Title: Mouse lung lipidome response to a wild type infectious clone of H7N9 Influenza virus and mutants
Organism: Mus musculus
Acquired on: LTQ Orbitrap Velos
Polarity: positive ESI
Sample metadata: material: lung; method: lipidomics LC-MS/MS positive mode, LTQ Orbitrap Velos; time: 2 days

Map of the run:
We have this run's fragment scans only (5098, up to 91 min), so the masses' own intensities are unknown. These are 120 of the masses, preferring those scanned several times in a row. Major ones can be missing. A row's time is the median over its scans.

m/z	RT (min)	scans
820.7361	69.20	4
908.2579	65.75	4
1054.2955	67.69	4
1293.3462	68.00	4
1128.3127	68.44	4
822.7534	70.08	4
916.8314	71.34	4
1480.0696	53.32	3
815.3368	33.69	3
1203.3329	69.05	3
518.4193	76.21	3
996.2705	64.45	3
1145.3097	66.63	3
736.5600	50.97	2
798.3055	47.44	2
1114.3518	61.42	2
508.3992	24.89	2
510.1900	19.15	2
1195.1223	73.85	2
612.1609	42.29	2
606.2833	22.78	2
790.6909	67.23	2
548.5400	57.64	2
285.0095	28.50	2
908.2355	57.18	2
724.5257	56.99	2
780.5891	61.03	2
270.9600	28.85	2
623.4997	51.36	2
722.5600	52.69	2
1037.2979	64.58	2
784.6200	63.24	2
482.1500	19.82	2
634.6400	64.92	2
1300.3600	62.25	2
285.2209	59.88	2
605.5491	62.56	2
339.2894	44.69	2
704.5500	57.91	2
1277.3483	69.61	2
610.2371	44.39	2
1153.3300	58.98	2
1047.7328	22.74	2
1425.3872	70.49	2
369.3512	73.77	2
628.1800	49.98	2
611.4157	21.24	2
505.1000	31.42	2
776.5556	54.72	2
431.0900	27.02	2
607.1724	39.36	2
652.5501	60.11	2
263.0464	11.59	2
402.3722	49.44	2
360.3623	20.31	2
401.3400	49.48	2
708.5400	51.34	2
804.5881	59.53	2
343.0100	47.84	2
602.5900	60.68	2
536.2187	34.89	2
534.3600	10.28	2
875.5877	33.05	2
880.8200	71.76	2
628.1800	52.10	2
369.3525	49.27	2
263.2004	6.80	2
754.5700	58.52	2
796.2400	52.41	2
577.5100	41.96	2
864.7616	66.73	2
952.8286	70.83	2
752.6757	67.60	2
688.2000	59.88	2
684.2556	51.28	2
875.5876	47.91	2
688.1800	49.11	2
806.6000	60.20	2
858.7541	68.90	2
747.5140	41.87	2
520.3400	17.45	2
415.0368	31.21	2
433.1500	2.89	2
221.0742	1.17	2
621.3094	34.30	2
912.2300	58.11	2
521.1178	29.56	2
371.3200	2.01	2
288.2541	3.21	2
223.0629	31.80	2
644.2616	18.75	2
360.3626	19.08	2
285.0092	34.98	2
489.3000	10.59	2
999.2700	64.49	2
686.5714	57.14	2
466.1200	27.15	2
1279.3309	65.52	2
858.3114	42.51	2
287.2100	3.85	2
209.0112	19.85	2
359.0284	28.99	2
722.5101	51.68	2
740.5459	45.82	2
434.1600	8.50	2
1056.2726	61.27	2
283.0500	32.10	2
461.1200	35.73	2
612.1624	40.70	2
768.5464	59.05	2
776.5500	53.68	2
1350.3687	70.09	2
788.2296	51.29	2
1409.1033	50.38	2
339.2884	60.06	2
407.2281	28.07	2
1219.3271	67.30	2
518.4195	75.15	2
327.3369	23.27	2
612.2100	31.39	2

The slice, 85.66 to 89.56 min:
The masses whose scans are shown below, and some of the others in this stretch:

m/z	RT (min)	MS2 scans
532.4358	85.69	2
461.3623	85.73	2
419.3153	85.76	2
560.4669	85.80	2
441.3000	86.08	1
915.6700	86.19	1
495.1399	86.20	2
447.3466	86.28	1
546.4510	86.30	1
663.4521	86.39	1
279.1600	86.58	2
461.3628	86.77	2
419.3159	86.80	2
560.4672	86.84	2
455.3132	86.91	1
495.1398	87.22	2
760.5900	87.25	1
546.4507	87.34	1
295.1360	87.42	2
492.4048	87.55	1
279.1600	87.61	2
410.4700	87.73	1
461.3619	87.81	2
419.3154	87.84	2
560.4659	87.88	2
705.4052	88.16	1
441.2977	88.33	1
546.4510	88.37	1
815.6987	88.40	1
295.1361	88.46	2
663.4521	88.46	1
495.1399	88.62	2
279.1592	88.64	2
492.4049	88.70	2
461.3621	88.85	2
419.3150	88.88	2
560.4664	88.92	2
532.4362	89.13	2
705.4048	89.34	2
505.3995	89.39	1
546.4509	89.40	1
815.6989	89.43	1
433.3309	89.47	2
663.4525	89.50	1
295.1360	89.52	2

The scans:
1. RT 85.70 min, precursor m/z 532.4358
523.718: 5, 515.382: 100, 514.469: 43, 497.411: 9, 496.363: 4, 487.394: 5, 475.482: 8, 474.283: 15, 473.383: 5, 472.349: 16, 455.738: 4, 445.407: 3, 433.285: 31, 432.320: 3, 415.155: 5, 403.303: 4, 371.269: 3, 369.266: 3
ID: Tentative composition C33H58NO4+. This scan alone may not settle the call. Much of the strong signal is not assigned to this ion.

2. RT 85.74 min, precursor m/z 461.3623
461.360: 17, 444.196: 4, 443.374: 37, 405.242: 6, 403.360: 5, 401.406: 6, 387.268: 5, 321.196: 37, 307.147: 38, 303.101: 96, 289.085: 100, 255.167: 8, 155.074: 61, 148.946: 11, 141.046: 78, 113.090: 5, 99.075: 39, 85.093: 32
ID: Ion formula C29H49O4+; adduct and structure open. This scan alone may not settle the call. Much of the strong signal is not assigned to this ion.

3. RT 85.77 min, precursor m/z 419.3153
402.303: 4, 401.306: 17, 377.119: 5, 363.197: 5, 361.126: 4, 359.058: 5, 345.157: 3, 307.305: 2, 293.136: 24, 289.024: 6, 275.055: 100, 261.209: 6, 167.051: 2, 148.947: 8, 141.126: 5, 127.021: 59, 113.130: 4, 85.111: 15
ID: Tentative composition C26H43O4+. Much of the strong signal is not assigned to this ion.

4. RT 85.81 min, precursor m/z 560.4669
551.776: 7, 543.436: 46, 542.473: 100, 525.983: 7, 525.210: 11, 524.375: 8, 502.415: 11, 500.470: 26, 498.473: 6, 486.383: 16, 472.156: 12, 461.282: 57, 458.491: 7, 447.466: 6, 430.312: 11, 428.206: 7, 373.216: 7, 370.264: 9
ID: Tentative composition C35H62NO4+. This scan alone may not settle the call.

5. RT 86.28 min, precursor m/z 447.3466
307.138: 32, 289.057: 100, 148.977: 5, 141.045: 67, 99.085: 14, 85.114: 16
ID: Tentative composition C28H47O4+. This scan alone may not settle the call. Much of the strong signal is not assigned to this ion.

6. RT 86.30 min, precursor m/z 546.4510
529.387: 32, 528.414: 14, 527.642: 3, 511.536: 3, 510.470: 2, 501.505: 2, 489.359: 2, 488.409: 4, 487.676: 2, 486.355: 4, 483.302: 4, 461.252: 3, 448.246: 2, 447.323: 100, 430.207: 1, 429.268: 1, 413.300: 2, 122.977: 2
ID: Tentative composition C34H60NO4+. This scan alone may not settle the call. Much of the strong signal is not assigned to this ion.

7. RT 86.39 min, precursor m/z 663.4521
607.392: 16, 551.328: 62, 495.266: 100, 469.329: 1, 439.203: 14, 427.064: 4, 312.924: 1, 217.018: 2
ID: Likely Tris(2,4-di-tert-butylphenyl)phosphate, CC(C)(C)c1ccc(OP(=O)(Oc2ccc(C(C)(C)C)cc2C(C)(C)C)Oc2ccc(C(C)(C)C)cc2C(C)(C)C)c(C(C)(C)C)c1 (C42H63O4P, [M+H]+).
Fragment ions: 607.392 C38H56O4P+ (C4H8 lost) | 551.328 C34H48O4P+ | 495.266 C30H40O4P+ | 439.203 C26H32O4P+
Ranked candidates for C42H63O4P [M+H]+: Tris(2,4-di-tert-butylphenyl)phosphate, CC(C)(C)c1ccc(OP(=O)(Oc2ccc(C(C)(C)C)cc2C(C)(C)C)Oc2ccc(C(C)(C)C)cc2C(C)(C)C)c(C(C)(C)C)c1 (80%) | tris(3,5-ditert-butylphenyl) phosphate, CC(C)(C)c1cc(OP(=O)(Oc2cc(C(C)(C)C)cc(C(C)(C)C)c2)Oc2cc(C(C)(C)C)cc(C(C)(C)C)c2)cc(C(C)(C)C)c1 (4%) | something else (16%)

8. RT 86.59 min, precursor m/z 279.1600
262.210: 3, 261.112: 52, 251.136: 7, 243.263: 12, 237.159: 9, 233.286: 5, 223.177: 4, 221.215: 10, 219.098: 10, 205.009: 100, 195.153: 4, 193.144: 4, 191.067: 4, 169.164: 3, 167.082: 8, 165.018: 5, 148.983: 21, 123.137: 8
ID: Ion formula C16H23O4+; adduct and structure open. This scan alone may not settle the call. Much of the strong signal is not assigned to this ion.

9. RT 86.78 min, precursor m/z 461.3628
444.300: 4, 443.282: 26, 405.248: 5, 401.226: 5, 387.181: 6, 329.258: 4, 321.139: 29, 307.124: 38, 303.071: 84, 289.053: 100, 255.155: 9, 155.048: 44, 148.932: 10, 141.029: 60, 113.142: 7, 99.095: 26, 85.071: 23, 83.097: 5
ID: Tentative composition C29H49O4+. This scan alone may not settle the call. Much of the strong signal is not assigned to this ion.

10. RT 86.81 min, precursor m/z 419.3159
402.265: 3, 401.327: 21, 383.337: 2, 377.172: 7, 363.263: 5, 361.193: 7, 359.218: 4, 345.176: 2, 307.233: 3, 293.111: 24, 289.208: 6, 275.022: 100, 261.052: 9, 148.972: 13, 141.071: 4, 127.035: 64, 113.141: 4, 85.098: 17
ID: Tentative composition C26H43O4+. This scan alone may not settle the call. Much of the strong signal is not assigned to this ion.

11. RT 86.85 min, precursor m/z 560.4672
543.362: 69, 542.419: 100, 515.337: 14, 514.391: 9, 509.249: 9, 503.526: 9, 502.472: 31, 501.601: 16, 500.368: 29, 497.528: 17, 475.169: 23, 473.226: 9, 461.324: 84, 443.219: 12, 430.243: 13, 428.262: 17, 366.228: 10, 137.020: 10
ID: Tentative composition C35H62NO4+. This scan alone may not settle the call. Much of the strong signal is not assigned to this ion.

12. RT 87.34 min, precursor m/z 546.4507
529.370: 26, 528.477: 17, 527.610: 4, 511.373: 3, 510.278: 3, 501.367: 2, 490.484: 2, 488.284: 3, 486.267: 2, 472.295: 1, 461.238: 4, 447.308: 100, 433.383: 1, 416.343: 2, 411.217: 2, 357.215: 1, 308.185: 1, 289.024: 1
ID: Tentative composition C34H60NO4+. This scan alone may not settle the call. Much of the strong signal is not assigned to this ion.

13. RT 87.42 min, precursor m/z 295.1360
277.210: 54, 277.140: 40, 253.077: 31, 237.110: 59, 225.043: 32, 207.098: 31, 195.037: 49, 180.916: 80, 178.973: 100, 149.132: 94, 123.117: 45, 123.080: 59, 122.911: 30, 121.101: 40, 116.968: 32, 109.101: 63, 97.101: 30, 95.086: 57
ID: Reads as siloxane background ion. This scan alone may not settle the call.

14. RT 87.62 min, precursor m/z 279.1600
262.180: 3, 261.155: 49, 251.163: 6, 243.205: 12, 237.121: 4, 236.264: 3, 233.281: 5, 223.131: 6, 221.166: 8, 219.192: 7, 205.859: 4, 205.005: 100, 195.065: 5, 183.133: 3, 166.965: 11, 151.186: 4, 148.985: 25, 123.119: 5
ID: Tentative composition C16H23O4+. This scan alone may not settle the call. Much of the strong signal is not assigned to this ion.

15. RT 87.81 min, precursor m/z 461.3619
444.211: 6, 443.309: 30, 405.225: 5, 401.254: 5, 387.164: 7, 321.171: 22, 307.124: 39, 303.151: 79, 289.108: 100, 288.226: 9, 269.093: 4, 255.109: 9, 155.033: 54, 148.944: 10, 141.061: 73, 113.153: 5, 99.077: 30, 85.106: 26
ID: Ion formula C29H49O4+; adduct and structure open. This scan alone may not settle the call. Much of the strong signal is not assigned to this ion.

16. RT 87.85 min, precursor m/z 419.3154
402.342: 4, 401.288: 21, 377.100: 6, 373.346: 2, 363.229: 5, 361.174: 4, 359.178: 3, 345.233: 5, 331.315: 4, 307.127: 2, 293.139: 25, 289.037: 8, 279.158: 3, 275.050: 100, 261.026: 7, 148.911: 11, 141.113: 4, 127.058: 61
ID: Tentative composition C26H43O4+. This scan alone may not settle the call. Much of the strong signal is not assigned to this ion.

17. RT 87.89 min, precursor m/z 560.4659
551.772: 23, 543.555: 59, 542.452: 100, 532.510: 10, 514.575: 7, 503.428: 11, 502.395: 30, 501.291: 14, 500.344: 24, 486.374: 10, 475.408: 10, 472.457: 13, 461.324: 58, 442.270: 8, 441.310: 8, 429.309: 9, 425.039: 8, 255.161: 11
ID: Tentative composition C35H62NO4+. This scan alone may not settle the call.

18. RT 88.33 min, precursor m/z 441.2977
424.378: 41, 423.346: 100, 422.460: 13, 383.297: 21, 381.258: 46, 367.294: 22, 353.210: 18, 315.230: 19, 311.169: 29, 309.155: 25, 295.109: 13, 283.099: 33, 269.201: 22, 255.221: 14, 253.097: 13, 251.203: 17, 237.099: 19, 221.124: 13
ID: Tentative composition C26H42NaO4+. This scan alone may not settle the call.

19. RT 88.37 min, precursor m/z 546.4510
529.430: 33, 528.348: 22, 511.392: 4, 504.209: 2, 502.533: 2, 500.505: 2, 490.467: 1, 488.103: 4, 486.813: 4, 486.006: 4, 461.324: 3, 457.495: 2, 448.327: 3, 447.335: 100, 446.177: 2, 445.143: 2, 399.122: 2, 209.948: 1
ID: Tentative composition C34H60NO4+. This scan alone may not settle the call.
Fragment ions: 447.335 C27H45NO4+•

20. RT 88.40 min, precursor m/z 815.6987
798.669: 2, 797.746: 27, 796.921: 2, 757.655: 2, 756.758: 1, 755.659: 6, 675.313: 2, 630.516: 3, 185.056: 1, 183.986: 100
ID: Tentative composition C47H96N2O6P+.

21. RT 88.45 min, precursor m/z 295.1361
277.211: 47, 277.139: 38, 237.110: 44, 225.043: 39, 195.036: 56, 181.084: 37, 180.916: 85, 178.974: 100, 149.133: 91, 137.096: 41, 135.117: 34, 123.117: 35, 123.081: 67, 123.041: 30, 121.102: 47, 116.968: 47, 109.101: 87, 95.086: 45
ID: Reads as siloxane background ion. This scan alone may not settle the call.

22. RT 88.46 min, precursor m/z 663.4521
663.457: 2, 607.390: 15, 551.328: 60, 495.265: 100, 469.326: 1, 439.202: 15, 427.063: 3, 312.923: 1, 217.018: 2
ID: Likely Tris(2,4-di-tert-butylphenyl)phosphate, CC(C)(C)c1ccc(OP(=O)(Oc2ccc(C(C)(C)C)cc2C(C)(C)C)Oc2ccc(C(C)(C)C)cc2C(C)(C)C)c(C(C)(C)C)c1 (C42H63O4P, [M+H]+). Class: Organic phosphoric acids and derivatives.
Fragment ions: 663.457 C42H64O4P+ precursor | 607.390 C38H56O4P+ (C4H8 lost) | 551.328 C34H48O4P+ | 495.265 C30H40O4P+ | 439.202 C26H32O4P+
Ranked candidates for C42H63O4P [M+H]+: Tris(2,4-di-tert-butylphenyl)phosphate, CC(C)(C)c1ccc(OP(=O)(Oc2ccc(C(C)(C)C)cc2C(C)(C)C)Oc2ccc(C(C)(C)C)cc2C(C)(C)C)c(C(C)(C)C)c1 (80%) | tris(3,5-ditert-butylphenyl) phosphate, CC(C)(C)c1cc(OP(=O)(Oc2cc(C(C)(C)C)cc(C(C)(C)C)c2)Oc2cc(C(C)(C)C)cc(C(C)(C)C)c2)cc(C(C)(C)C)c1 (4%) | something else (16%)

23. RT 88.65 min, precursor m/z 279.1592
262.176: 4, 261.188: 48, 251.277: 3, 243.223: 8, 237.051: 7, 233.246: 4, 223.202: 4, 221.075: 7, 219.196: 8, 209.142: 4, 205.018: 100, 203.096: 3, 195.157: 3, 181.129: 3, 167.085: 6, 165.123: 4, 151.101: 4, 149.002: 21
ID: Ion formula C16H23O4+; adduct and structure open. This scan alone may not settle the call. Much of the strong signal is not assigned to this ion.

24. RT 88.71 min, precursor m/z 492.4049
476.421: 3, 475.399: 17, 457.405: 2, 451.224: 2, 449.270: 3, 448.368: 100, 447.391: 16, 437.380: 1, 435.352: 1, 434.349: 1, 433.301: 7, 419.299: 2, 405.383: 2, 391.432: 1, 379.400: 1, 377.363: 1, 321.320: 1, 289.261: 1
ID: Tentative composition C30H54NO4+. This scan alone may not settle the call. Much of the strong signal is not assigned to this ion.

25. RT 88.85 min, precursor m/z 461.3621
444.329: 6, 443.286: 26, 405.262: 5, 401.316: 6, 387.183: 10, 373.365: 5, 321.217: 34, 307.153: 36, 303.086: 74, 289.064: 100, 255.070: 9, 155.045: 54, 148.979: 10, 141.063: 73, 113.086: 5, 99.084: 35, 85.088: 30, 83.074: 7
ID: Ion formula C29H49O4+; adduct and structure open. This scan alone may not settle the call. Much of the strong signal is not assigned to this ion.

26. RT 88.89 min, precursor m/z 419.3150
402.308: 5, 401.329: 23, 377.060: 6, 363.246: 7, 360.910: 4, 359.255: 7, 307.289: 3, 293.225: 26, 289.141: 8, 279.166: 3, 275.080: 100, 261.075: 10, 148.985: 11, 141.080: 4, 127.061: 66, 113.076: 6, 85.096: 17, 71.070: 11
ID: Tentative composition C26H43O4+. This scan alone may not settle the call. Much of the strong signal is not assigned to this ion.

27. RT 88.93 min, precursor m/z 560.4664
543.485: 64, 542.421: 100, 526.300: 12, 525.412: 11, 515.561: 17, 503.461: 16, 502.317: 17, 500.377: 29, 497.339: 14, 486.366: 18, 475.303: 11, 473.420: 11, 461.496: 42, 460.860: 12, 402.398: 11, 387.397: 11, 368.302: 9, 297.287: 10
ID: Tentative composition C35H62NO4+. This scan alone may not settle the call. Much of the strong signal is not assigned to this ion.

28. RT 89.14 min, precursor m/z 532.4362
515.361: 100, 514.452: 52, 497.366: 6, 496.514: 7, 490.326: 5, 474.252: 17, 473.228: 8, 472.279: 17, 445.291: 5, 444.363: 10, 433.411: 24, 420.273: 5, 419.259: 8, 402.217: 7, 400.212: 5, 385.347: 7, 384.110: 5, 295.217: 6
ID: Tentative composition C33H58NO4+. This scan alone may not settle the call. Much of the strong signal is not assigned to this ion.

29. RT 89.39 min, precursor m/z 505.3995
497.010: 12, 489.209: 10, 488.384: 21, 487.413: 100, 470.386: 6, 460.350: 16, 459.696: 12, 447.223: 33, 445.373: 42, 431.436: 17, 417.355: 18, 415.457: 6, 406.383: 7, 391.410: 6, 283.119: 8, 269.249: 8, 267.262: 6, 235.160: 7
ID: Tentative composition C30H53N2O4+. This scan alone may not settle the call. Much of the strong signal is not assigned to this ion.

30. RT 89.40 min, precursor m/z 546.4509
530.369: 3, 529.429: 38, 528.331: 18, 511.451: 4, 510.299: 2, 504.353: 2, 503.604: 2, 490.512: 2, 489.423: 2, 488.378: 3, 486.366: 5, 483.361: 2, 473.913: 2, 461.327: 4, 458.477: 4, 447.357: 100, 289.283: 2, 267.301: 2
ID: Tentative composition C34H60NO4+. This scan alone may not settle the call. Much of the strong signal is not assigned to this ion.

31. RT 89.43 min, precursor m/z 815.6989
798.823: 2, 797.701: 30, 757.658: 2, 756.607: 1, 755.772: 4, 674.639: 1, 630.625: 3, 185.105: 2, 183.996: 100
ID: Tentative composition C47H96N2O6P+.

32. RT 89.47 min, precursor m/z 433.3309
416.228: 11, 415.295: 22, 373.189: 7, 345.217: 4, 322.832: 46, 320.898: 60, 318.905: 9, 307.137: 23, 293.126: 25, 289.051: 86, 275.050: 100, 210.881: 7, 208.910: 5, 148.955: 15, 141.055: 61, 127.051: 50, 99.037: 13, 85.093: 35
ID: Tentative composition C27H45O4+. Much of the strong signal is not assigned to this ion.

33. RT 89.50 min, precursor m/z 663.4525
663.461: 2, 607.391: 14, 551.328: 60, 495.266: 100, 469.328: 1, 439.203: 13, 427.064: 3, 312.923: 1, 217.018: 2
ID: Likely Tris(2,4-di-tert-butylphenyl)phosphate, CC(C)(C)c1ccc(OP(=O)(Oc2ccc(C(C)(C)C)cc2C(C)(C)C)Oc2ccc(C(C)(C)C)cc2C(C)(C)C)c(C(C)(C)C)c1 (C42H63O4P, [M+H]+).
Fragment ions: 663.461 C42H64O4P+ precursor | 607.391 C38H56O4P+ (C4H8 lost) | 551.328 C34H48O4P+ | 495.266 C30H40O4P+ | 439.203 C26H32O4P+
Ranked candidates for C42H63O4P [M+H]+: Tris(2,4-di-tert-butylphenyl)phosphate, CC(C)(C)c1ccc(OP(=O)(Oc2ccc(C(C)(C)C)cc2C(C)(C)C)Oc2ccc(C(C)(C)C)cc2C(C)(C)C)c(C(C)(C)C)c1 (80%) | tris(3,5-ditert-butylphenyl) phosphate, CC(C)(C)c1cc(OP(=O)(Oc2cc(C(C)(C)C)cc(C(C)(C)C)c2)Oc2cc(C(C)(C)C)cc(C(C)(C)C)c2)cc(C(C)(C)C)c1 (4%) | something else (16%)

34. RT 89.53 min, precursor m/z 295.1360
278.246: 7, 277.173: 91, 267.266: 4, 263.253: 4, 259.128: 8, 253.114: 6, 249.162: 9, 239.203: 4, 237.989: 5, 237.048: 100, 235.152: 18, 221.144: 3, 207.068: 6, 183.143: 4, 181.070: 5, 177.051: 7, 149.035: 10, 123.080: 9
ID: Reads as siloxane background ion. This scan alone may not settle the call.

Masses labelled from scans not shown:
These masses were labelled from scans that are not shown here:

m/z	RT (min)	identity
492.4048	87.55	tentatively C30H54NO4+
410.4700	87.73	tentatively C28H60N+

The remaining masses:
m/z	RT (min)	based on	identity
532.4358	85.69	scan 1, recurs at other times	tentatively C33H58NO4+ (the spectrum may be mixed) (perhaps background, or a peak's tail)
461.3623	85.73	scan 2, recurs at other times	probably C29H49O4+ (the spectrum may be mixed) (perhaps background, or a peak's tail)
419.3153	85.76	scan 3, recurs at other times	tentatively C26H43O4+ (the spectrum may be mixed) (perhaps background, or a peak's tail)
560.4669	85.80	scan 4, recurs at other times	tentatively C35H62NO4+ (perhaps background, or a peak's tail)
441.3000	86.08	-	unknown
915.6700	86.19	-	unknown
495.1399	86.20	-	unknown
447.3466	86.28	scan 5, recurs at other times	tentatively C28H47O4+ (the spectrum may be mixed) (perhaps background, or a peak's tail)
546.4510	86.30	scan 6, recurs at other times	tentatively C34H60NO4+ (the spectrum may be mixed) (perhaps background, or a peak's tail)
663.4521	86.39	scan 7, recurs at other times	likely Tris(2,4-di-tert-butylphenyl)phosphate, C42H63O4P [M+H]+, usually a lab contaminant (perhaps background, or a peak's tail)
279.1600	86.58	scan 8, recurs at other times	probably C16H23O4+ (the spectrum may be mixed) (perhaps background, or a peak's tail)
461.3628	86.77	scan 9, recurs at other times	tentatively C29H49O4+ (the spectrum may be mixed) (perhaps background, or a peak's tail)
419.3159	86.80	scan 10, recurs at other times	tentatively C26H43O4+ (the spectrum may be mixed) (perhaps background, or a peak's tail)
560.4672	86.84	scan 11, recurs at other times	tentatively C35H62NO4+ (the spectrum may be mixed) (perhaps background, or a peak's tail)
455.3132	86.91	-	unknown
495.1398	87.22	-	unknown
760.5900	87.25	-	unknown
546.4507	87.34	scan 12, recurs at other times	tentatively C34H60NO4+ (the spectrum may be mixed) (perhaps background, or a peak's tail)
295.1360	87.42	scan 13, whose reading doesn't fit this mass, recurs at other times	unknown (perhaps background, or a peak's tail)
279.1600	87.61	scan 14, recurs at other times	tentatively C16H23O4+ (the spectrum may be mixed) (perhaps background, or a peak's tail)
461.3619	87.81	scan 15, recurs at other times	probably C29H49O4+ (the spectrum may be mixed) (perhaps background, or a peak's tail)
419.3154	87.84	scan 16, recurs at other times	tentatively C26H43O4+ (the spectrum may be mixed) (perhaps background, or a peak's tail)
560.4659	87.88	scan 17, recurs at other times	tentatively C35H62NO4+ (perhaps background, or a peak's tail)
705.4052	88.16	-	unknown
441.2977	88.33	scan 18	tentatively C26H42NaO4+
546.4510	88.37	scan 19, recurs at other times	tentatively C34H60NO4+ (perhaps background, or a peak's tail)
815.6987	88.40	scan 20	tentatively C47H96N2O6P+
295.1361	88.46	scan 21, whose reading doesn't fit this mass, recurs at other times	unknown (perhaps background, or a peak's tail)
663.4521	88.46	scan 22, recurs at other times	likely Tris(2,4-di-tert-butylphenyl)phosphate, C42H63O4P [M+H]+, usually a lab contaminant (perhaps background, or a peak's tail)
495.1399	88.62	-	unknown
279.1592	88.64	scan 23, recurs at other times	probably C16H23O4+ (the spectrum may be mixed) (perhaps background, or a peak's tail)
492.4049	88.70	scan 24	tentatively C30H54NO4+ (the spectrum may be mixed)
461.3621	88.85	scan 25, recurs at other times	probably C29H49O4+ (the spectrum may be mixed) (perhaps background, or a peak's tail)
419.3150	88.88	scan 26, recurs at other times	tentatively C26H43O4+ (the spectrum may be mixed) (perhaps background, or a peak's tail)
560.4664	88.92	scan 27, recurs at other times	tentatively C35H62NO4+ (the spectrum may be mixed) (perhaps background, or a peak's tail)
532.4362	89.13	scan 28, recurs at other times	tentatively C33H58NO4+ (the spectrum may be mixed) (perhaps background, or a peak's tail)
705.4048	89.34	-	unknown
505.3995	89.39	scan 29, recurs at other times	tentatively C30H53N2O4+ (the spectrum may be mixed) (perhaps background, or a peak's tail)
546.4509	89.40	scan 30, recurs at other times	tentatively C34H60NO4+ (the spectrum may be mixed) (perhaps background, or a peak's tail)
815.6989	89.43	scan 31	tentatively C47H96N2O6P+
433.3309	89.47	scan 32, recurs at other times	tentatively C27H45O4+ (the spectrum may be mixed) (perhaps background, or a peak's tail)
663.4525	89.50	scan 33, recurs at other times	likely Tris(2,4-di-tert-butylphenyl)phosphate, C42H63O4P [M+H]+, usually a lab contaminant (perhaps background, or a peak's tail)
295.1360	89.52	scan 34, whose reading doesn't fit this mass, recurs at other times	unknown (perhaps background, or a peak's tail)